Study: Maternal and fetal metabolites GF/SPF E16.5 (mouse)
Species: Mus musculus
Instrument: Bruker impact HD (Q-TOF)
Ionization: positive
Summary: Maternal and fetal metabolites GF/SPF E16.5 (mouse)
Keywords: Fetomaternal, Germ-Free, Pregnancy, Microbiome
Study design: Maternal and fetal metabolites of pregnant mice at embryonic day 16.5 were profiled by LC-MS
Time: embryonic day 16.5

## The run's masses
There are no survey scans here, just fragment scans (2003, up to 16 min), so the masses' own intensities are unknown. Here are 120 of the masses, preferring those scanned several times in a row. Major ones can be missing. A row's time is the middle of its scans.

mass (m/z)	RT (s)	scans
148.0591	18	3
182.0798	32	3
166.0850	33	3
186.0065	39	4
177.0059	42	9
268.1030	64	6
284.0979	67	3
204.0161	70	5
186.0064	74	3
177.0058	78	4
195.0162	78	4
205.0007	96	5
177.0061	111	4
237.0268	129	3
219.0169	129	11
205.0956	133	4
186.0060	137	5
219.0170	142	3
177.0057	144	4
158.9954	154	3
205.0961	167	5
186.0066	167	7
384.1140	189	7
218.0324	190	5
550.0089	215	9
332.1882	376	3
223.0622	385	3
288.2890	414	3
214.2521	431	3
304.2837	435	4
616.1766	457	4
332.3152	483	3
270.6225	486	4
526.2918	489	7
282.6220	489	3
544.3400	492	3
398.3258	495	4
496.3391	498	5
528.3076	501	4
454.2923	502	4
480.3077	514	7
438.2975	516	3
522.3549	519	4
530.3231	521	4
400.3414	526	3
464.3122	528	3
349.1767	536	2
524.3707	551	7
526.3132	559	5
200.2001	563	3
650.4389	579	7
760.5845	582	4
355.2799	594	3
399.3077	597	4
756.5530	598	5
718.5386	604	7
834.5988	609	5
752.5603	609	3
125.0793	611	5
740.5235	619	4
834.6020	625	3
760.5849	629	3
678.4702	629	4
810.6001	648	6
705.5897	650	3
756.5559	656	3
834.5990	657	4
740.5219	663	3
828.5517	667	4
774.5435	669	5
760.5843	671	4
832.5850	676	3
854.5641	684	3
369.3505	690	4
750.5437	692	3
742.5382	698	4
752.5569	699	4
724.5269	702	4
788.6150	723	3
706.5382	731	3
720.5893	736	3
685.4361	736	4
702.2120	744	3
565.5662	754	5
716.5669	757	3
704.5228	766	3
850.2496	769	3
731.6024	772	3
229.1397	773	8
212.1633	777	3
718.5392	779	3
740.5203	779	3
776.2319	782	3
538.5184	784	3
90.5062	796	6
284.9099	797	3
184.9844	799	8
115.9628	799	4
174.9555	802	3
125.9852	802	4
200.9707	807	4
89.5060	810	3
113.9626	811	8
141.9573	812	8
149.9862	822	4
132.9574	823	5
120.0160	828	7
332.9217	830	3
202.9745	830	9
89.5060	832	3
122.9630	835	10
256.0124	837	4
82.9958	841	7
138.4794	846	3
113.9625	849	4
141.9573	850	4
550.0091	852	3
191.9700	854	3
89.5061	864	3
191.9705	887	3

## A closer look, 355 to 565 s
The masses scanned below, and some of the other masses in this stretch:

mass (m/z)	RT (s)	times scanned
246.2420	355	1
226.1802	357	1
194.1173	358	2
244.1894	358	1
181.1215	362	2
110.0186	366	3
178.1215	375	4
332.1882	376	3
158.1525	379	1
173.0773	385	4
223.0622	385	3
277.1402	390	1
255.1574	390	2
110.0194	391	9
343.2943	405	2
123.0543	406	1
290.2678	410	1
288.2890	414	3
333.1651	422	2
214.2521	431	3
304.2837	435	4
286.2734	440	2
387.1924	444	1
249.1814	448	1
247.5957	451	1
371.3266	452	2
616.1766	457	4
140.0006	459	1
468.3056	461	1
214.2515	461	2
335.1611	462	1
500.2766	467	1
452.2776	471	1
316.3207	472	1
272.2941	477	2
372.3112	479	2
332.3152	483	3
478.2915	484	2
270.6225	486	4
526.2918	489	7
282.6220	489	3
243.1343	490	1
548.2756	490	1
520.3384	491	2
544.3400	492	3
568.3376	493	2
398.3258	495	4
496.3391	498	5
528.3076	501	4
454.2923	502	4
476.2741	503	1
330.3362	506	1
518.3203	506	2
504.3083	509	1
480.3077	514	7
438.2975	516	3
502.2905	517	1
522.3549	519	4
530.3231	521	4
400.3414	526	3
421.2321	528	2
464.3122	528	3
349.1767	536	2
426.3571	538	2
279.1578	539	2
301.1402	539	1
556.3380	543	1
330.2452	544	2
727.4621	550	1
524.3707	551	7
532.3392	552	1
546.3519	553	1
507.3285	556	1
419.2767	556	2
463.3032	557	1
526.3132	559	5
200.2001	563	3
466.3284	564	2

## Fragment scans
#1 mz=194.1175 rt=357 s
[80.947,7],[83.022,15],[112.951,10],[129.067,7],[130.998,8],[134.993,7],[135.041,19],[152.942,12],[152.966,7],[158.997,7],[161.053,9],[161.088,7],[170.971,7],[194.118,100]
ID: Best ion formula, uncertain: C11H16NO2+. A better scan would help confirm this.

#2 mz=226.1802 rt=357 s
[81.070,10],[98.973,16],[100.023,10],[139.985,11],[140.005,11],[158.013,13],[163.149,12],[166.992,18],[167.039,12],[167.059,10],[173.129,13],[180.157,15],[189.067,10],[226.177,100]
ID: Unknown.

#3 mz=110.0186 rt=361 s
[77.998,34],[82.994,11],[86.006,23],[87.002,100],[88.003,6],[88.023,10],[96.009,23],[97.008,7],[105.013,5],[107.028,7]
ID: Likely inorganic or metal-containing ion.

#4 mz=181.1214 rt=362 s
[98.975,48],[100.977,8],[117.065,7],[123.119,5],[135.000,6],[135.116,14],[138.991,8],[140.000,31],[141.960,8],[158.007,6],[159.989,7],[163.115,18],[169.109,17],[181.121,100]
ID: Ion formula C11H17O2+; adduct and structure open. A better scan would help confirm this.

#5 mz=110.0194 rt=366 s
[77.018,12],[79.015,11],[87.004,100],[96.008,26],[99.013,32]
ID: Likely inorganic or metal-containing ion. A better scan would help confirm this.

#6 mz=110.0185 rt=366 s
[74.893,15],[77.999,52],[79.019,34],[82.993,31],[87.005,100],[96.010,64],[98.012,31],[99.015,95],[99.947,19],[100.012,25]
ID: Likely inorganic or metal-containing ion.

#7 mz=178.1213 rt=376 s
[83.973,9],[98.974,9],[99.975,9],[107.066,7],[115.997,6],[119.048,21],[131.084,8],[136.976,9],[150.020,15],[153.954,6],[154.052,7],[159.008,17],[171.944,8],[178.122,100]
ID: Best ion formula, uncertain: C11H16NO+. A better scan would help confirm this.

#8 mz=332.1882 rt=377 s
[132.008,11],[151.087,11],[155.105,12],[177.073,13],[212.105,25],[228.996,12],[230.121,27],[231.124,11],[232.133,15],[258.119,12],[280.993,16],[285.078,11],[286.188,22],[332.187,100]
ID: Not annotated.

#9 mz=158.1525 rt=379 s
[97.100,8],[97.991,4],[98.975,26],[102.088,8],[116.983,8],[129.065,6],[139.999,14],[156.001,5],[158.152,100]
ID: No annotation.

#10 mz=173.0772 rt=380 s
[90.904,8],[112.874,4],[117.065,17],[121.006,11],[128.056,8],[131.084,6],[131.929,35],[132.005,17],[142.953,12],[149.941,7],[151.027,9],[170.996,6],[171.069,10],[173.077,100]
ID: Mass differences fit CH3NO to 128.056.

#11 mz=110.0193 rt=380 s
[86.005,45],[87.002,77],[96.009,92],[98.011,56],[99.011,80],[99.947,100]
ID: Likely inorganic or metal-containing ion.

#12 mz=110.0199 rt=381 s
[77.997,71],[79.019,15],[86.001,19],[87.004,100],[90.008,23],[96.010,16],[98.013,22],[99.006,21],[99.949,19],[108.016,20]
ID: Likely inorganic or metal-containing ion. A better scan would help confirm this.

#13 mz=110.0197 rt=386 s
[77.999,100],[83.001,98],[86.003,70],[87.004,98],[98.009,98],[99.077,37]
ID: Likely inorganic or metal-containing ion. A better scan would help confirm this.

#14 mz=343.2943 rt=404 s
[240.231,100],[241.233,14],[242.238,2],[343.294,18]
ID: Ion formula C19H39N2O3+; adduct and structure open. Class: Carboxylic acids and derivatives.
Peaks: m/z 343.294 C19H39N2O3+ precursor | m/z 240.231 C15H30NO+

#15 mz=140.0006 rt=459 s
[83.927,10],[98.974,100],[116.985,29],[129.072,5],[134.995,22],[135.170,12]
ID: Likely inorganic or metal-containing ion.

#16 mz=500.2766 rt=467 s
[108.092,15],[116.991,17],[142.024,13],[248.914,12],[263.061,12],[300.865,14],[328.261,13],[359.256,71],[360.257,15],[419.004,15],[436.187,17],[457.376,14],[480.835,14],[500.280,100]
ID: [M+H]+ of LPE 20:5, C25H42NO7P (rule-based lipid annotation).
Peaks: m/z 500.280 C25H43NO7P+ precursor | m/z 359.256 C23H35O3+ | m/z 328.261 C22H34NO+

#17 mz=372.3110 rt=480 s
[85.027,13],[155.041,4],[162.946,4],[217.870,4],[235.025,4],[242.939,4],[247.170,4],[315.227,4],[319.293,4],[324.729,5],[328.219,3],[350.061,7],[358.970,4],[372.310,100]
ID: Best ion formula, uncertain: C21H42NO4+.

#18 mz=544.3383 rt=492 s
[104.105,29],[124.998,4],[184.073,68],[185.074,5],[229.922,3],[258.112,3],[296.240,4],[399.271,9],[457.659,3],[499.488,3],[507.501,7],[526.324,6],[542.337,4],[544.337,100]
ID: Level 3: LPC 20:4 | C28H50NO7P | [M+H]+.
Peaks: m/z 544.337 C28H51NO7P+ precursor | m/z 526.324 C28H49NO6P+ loss of H2O | m/z 258.112 C15H16NO3+ | m/z 184.073 C5H15NO4P+ | m/z 124.998 C2H6O4P+

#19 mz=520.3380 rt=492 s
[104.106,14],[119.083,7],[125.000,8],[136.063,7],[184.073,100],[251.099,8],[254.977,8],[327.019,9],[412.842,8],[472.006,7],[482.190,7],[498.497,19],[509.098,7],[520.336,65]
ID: Level 3: LPC 18:2 | C26H50NO7P | [M+H]+.
Peaks: m/z 520.336 C26H51NO7P+ precursor | m/z 184.073 C5H15NO4P+ | m/z 125.000 C2H6O4P+ | m/z 104.106 C5H14NO+

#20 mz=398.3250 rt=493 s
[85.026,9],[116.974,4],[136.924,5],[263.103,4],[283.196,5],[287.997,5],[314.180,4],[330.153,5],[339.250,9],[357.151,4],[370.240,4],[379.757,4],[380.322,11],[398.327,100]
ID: Ion formula C23H44NO4+; adduct and structure open. A better scan would help confirm this.

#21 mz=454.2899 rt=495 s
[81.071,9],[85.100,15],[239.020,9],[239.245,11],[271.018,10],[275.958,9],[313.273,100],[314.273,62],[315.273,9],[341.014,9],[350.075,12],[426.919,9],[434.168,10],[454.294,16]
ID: Best ion formula, uncertain: C21H45NO7P+.
Peaks: m/z 454.294 C21H45NO7P+ precursor | m/z 313.273 C19H37O3+ | m/z 81.071 C6H9+

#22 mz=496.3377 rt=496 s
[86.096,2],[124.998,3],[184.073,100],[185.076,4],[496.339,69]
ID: Ion formula C24H51NO7P+; adduct and structure open. Class: Glycerophospholipids.
Peaks: m/z 496.339 C24H51NO7P+ precursor | m/z 184.073 C5H15NO4P+

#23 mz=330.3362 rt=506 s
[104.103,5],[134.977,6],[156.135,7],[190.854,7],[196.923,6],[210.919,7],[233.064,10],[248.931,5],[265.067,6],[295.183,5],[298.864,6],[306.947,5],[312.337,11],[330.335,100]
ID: Best ion formula, uncertain: C20H44NO2+.

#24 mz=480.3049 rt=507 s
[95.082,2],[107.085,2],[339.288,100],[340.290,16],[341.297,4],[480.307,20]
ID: Level 3: C23H46NO7P | [M+H]+ | LPE 18:1 or isomer. Double-bond position and branching are not determined. (lysophosphatidylethanolamine).
Peaks: m/z 480.307 C23H47NO7P+ precursor | m/z 339.288 C21H39O3+

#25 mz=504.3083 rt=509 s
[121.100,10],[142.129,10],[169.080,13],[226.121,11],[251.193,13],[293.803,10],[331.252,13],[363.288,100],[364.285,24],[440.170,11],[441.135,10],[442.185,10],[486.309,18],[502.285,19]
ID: Level 3: LPE 20:3 | C25H46NO7P | [M+H]+.
Peaks: m/z 364.285 C22H38NO3+ | m/z 363.288 C23H39O3+ | m/z 226.121 C15H16NO+ | m/z 121.100 C9H13+

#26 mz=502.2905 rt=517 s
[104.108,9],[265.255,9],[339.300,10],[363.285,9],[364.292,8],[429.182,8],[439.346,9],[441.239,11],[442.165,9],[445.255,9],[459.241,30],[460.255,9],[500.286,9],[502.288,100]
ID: Appears at about the same time as scan 24, and the two masses fit one molecule, C23H46NO7P, as [M+H]+ there and [M+Na]+ here. That would make the ion C23H46NNaO7P+.

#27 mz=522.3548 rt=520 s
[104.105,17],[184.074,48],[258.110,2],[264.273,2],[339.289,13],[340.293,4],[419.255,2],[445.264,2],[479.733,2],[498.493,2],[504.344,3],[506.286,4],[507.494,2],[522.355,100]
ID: [M+H]+ of LPC 18:1, C26H52NO7P (rule-based lipid annotation).
Peaks: m/z 522.355 C26H53NO7P+ precursor | m/z 504.344 C26H51NO6P+ loss of H2O | m/z 339.289 C21H39O3+ | m/z 104.105 C5H14NO+

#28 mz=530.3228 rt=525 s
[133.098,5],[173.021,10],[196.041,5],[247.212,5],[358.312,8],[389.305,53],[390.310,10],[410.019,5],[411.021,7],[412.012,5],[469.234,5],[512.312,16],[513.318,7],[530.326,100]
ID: [M+H]+ of LPE 22:4, C27H48NO7P (rule-based lipid annotation). The chain is known only by its carbons and double bonds.
Peaks: m/z 530.326 C27H49NO7P+ precursor | m/z 512.312 C27H47NO6P+ loss of H2O | m/z 389.305 C25H41O3+ | m/z 358.312 C24H40NO+ | m/z 173.021 C3H10O6P+

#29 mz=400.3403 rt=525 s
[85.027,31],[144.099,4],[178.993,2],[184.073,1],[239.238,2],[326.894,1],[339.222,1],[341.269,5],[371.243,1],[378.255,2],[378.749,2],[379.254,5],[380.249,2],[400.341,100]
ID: Ion formula C23H46NO4+; adduct and structure open. Class: Fatty Acyls.
Peaks: m/z 400.341 C23H46NO4+ precursor | m/z 341.269 C20H37O4+ loss of C3H9N | m/z 85.027 C4H5O2+

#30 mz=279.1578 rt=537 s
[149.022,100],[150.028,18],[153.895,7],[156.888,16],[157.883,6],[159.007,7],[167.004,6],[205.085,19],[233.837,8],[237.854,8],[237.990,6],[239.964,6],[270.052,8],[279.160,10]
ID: [M+H]+ of C16H22O4; a weak lead is Dibutyl phthalate, CCCCOC(=O)c1ccccc1C(=O)OCCCC or something close to it. Class: Benzene and substituted derivatives. A better scan would help confirm this.
Peaks: m/z 279.160 C16H23O4+ precursor | m/z 205.085 C12H13O3+ loss of C4H10O | m/z 149.022 C8H5O3+
Structure candidates for C16H22O4 [M+H]+, most likely first: 23% Dibutyl phthalate, CCCCOC(=O)c1ccccc1C(=O)OCCCC | 4% Diisobutyl phthalate, CC(C)COC(=O)c1ccccc1C(=O)OCC(C)C | 73% something else

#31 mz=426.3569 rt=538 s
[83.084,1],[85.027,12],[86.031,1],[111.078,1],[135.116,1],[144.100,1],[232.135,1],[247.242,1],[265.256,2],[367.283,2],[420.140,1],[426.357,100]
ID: Ion formula C25H48NO4+; adduct and structure open. Class: Fatty Acyls.
Peaks: m/z 426.357 C25H48NO4+ precursor | m/z 367.283 C22H39O4+ loss of C3H9N | m/z 247.242 C18H31+ | m/z 135.116 C10H15+ | m/z 85.027 C4H5O2+ | m/z 83.084 C6H11+

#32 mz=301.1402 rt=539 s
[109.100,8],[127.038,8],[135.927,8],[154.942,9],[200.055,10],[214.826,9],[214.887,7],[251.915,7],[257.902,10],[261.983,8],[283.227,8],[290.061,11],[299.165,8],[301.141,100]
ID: Elutes with scan 30, and together they fit one molecule, C16H22O4, as [M+H]+ there and [M+Na]+ here. The ion is then C16H22NaO4+.

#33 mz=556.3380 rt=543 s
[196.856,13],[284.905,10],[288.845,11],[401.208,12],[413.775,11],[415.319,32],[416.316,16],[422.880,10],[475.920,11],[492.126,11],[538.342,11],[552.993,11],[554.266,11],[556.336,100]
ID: Fragments are those of a lysophosphatidylethanolamine. Mass fits LPE 24:5, C29H50NO7P, as [M+H]+. Double-bond position and branching are not determined.
Peaks: m/z 556.336 C29H51NO7P+ precursor | m/z 416.316 C26H42NO3+ | m/z 415.319 C27H43O3+ | m/z 401.208 C20H34O6P+

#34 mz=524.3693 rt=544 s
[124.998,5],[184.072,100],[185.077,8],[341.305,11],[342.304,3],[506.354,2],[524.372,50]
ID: Ion formula C26H55NO7P+; adduct and structure open. Class: Glycerophospholipids.
Peaks: m/z 524.372 C26H55NO7P+ precursor | m/z 341.305 C21H41O3+ | m/z 184.072 C5H15NO4P+ | m/z 124.998 C2H6O4P+

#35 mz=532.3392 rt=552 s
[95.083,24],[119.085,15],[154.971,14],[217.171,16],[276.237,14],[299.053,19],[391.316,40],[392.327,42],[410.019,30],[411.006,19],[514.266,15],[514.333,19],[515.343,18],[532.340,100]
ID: lysophosphatidylethanolamine; LPE 22:3; C27H50NO7P; [M+H]+. Double-bond position and branching are not determined.
Peaks: m/z 532.340 C27H51NO7P+ precursor | m/z 392.327 C21H47NO3P+ | m/z 119.085 C9H11+

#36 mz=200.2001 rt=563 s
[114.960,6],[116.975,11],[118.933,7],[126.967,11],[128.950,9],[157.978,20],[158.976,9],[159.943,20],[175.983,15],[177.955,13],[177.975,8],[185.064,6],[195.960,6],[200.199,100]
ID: Best ion formula, uncertain: C12H26NO+. The call may need more than this one scan.

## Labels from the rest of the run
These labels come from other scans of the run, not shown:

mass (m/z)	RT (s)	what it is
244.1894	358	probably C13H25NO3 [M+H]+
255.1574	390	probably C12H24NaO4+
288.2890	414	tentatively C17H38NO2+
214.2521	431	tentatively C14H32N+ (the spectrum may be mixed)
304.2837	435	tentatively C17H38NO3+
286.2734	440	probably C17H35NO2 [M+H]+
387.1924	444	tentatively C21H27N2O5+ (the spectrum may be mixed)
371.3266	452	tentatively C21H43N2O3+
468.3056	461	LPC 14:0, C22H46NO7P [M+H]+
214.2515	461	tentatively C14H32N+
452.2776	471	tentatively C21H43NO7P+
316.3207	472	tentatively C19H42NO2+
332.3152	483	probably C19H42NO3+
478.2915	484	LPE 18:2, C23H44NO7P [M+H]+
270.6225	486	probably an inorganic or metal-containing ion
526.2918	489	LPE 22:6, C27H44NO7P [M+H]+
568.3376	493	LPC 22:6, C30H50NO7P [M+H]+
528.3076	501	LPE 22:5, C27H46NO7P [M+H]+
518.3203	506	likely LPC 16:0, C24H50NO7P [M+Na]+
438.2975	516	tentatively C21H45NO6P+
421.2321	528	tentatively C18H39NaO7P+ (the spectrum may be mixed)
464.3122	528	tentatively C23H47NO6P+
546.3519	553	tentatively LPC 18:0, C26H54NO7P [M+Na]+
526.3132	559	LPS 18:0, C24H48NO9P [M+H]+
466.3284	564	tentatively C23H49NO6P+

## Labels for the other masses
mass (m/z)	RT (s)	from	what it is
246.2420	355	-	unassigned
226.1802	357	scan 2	unassigned
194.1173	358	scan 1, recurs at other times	tentatively C11H16NO2+ (perhaps background, or a peak's tail)
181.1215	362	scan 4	probably C11H17O2+
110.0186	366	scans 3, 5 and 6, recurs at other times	probably an inorganic or metal-containing ion (perhaps background, or a peak's tail)
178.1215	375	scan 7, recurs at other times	tentatively C11H16NO+ (perhaps background, or a peak's tail)
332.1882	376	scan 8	unassigned
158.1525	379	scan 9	unassigned
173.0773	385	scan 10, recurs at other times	unassigned (perhaps background, or a peak's tail)
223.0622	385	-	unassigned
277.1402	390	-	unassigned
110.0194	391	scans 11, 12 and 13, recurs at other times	probably an inorganic or metal-containing ion (perhaps background, or a peak's tail)
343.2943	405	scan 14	C19H39N2O3+
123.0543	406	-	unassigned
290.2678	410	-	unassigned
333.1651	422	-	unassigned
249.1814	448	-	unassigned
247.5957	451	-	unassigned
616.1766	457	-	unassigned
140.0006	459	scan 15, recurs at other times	probably an inorganic or metal-containing ion (perhaps background, or a peak's tail)
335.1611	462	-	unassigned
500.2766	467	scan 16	LPE 20:5, C25H42NO7P [M+H]+
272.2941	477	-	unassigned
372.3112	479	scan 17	tentatively C21H42NO4+
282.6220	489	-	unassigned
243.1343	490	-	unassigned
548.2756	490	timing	probably [M+Na]+ of the molecule that gives 526.2918 (LPE 22:6)
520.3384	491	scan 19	LPC 18:2, C26H50NO7P [M+H]+
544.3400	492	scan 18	LPC 20:4, C28H50NO7P [M+H]+
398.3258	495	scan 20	probably C23H44NO4+
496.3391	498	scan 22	C24H51NO7P+
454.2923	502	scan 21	tentatively C21H45NO7P+
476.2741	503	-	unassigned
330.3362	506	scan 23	tentatively C20H44NO2+
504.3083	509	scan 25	LPE 20:3, C25H46NO7P [M+H]+
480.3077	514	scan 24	tentatively LPE 18:1 or an isomer, C23H46NO7P [M+H]+
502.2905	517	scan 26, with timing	probably [M+Na]+ of the molecule that gives 480.3077 (tentatively LPE 18:1 or an isomer)
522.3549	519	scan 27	LPC 18:1, C26H52NO7P [M+H]+
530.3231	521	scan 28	LPE 22:4, C27H48NO7P [M+H]+
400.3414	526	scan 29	C23H46NO4+
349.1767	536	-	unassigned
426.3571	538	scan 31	C25H48NO4+
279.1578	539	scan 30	tentatively Dibutyl phthalate or an isomer, C16H22O4 [M+H]+, usually a lab contaminant
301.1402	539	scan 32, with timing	probably [M+Na]+ of the molecule that gives 279.1578 (tentatively Dibutyl phthalate or an isomer), usually a lab contaminant
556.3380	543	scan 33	LPE 24:5, C29H50NO7P [M+H]+
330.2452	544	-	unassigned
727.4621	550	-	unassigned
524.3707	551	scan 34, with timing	probably [M+H]+ of the molecule that gives 546.3519 (tentatively LPC 18:0)
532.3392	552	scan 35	LPE 22:3, C27H50NO7P [M+H]+
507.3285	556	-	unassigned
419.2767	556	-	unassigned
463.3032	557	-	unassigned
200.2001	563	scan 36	tentatively C12H26NO+

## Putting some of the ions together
- At 489 s, 2 masses probably come from one molecule, LPE 22:6 (C27H44NO7P): 526.2918 [M+H]+ and 548.2756 [M+Na]+.
- At 514 s, 2 masses probably come from one molecule, tentatively LPE 18:1 or an isomer (C23H46NO7P): 480.3077 [M+H]+ and 502.2905 [M+Na]+.
- At 539 s, 2 masses probably come from one molecule, tentatively Dibutyl phthalate or an isomer (C16H22O4), usually a lab contaminant: 279.1578 [M+H]+ and 301.1402 [M+Na]+.
- At 553 s, 2 masses probably come from one molecule, tentatively LPC 18:0 (C26H54NO7P): 546.3519 [M+Na]+ and 524.3707 [M+H]+.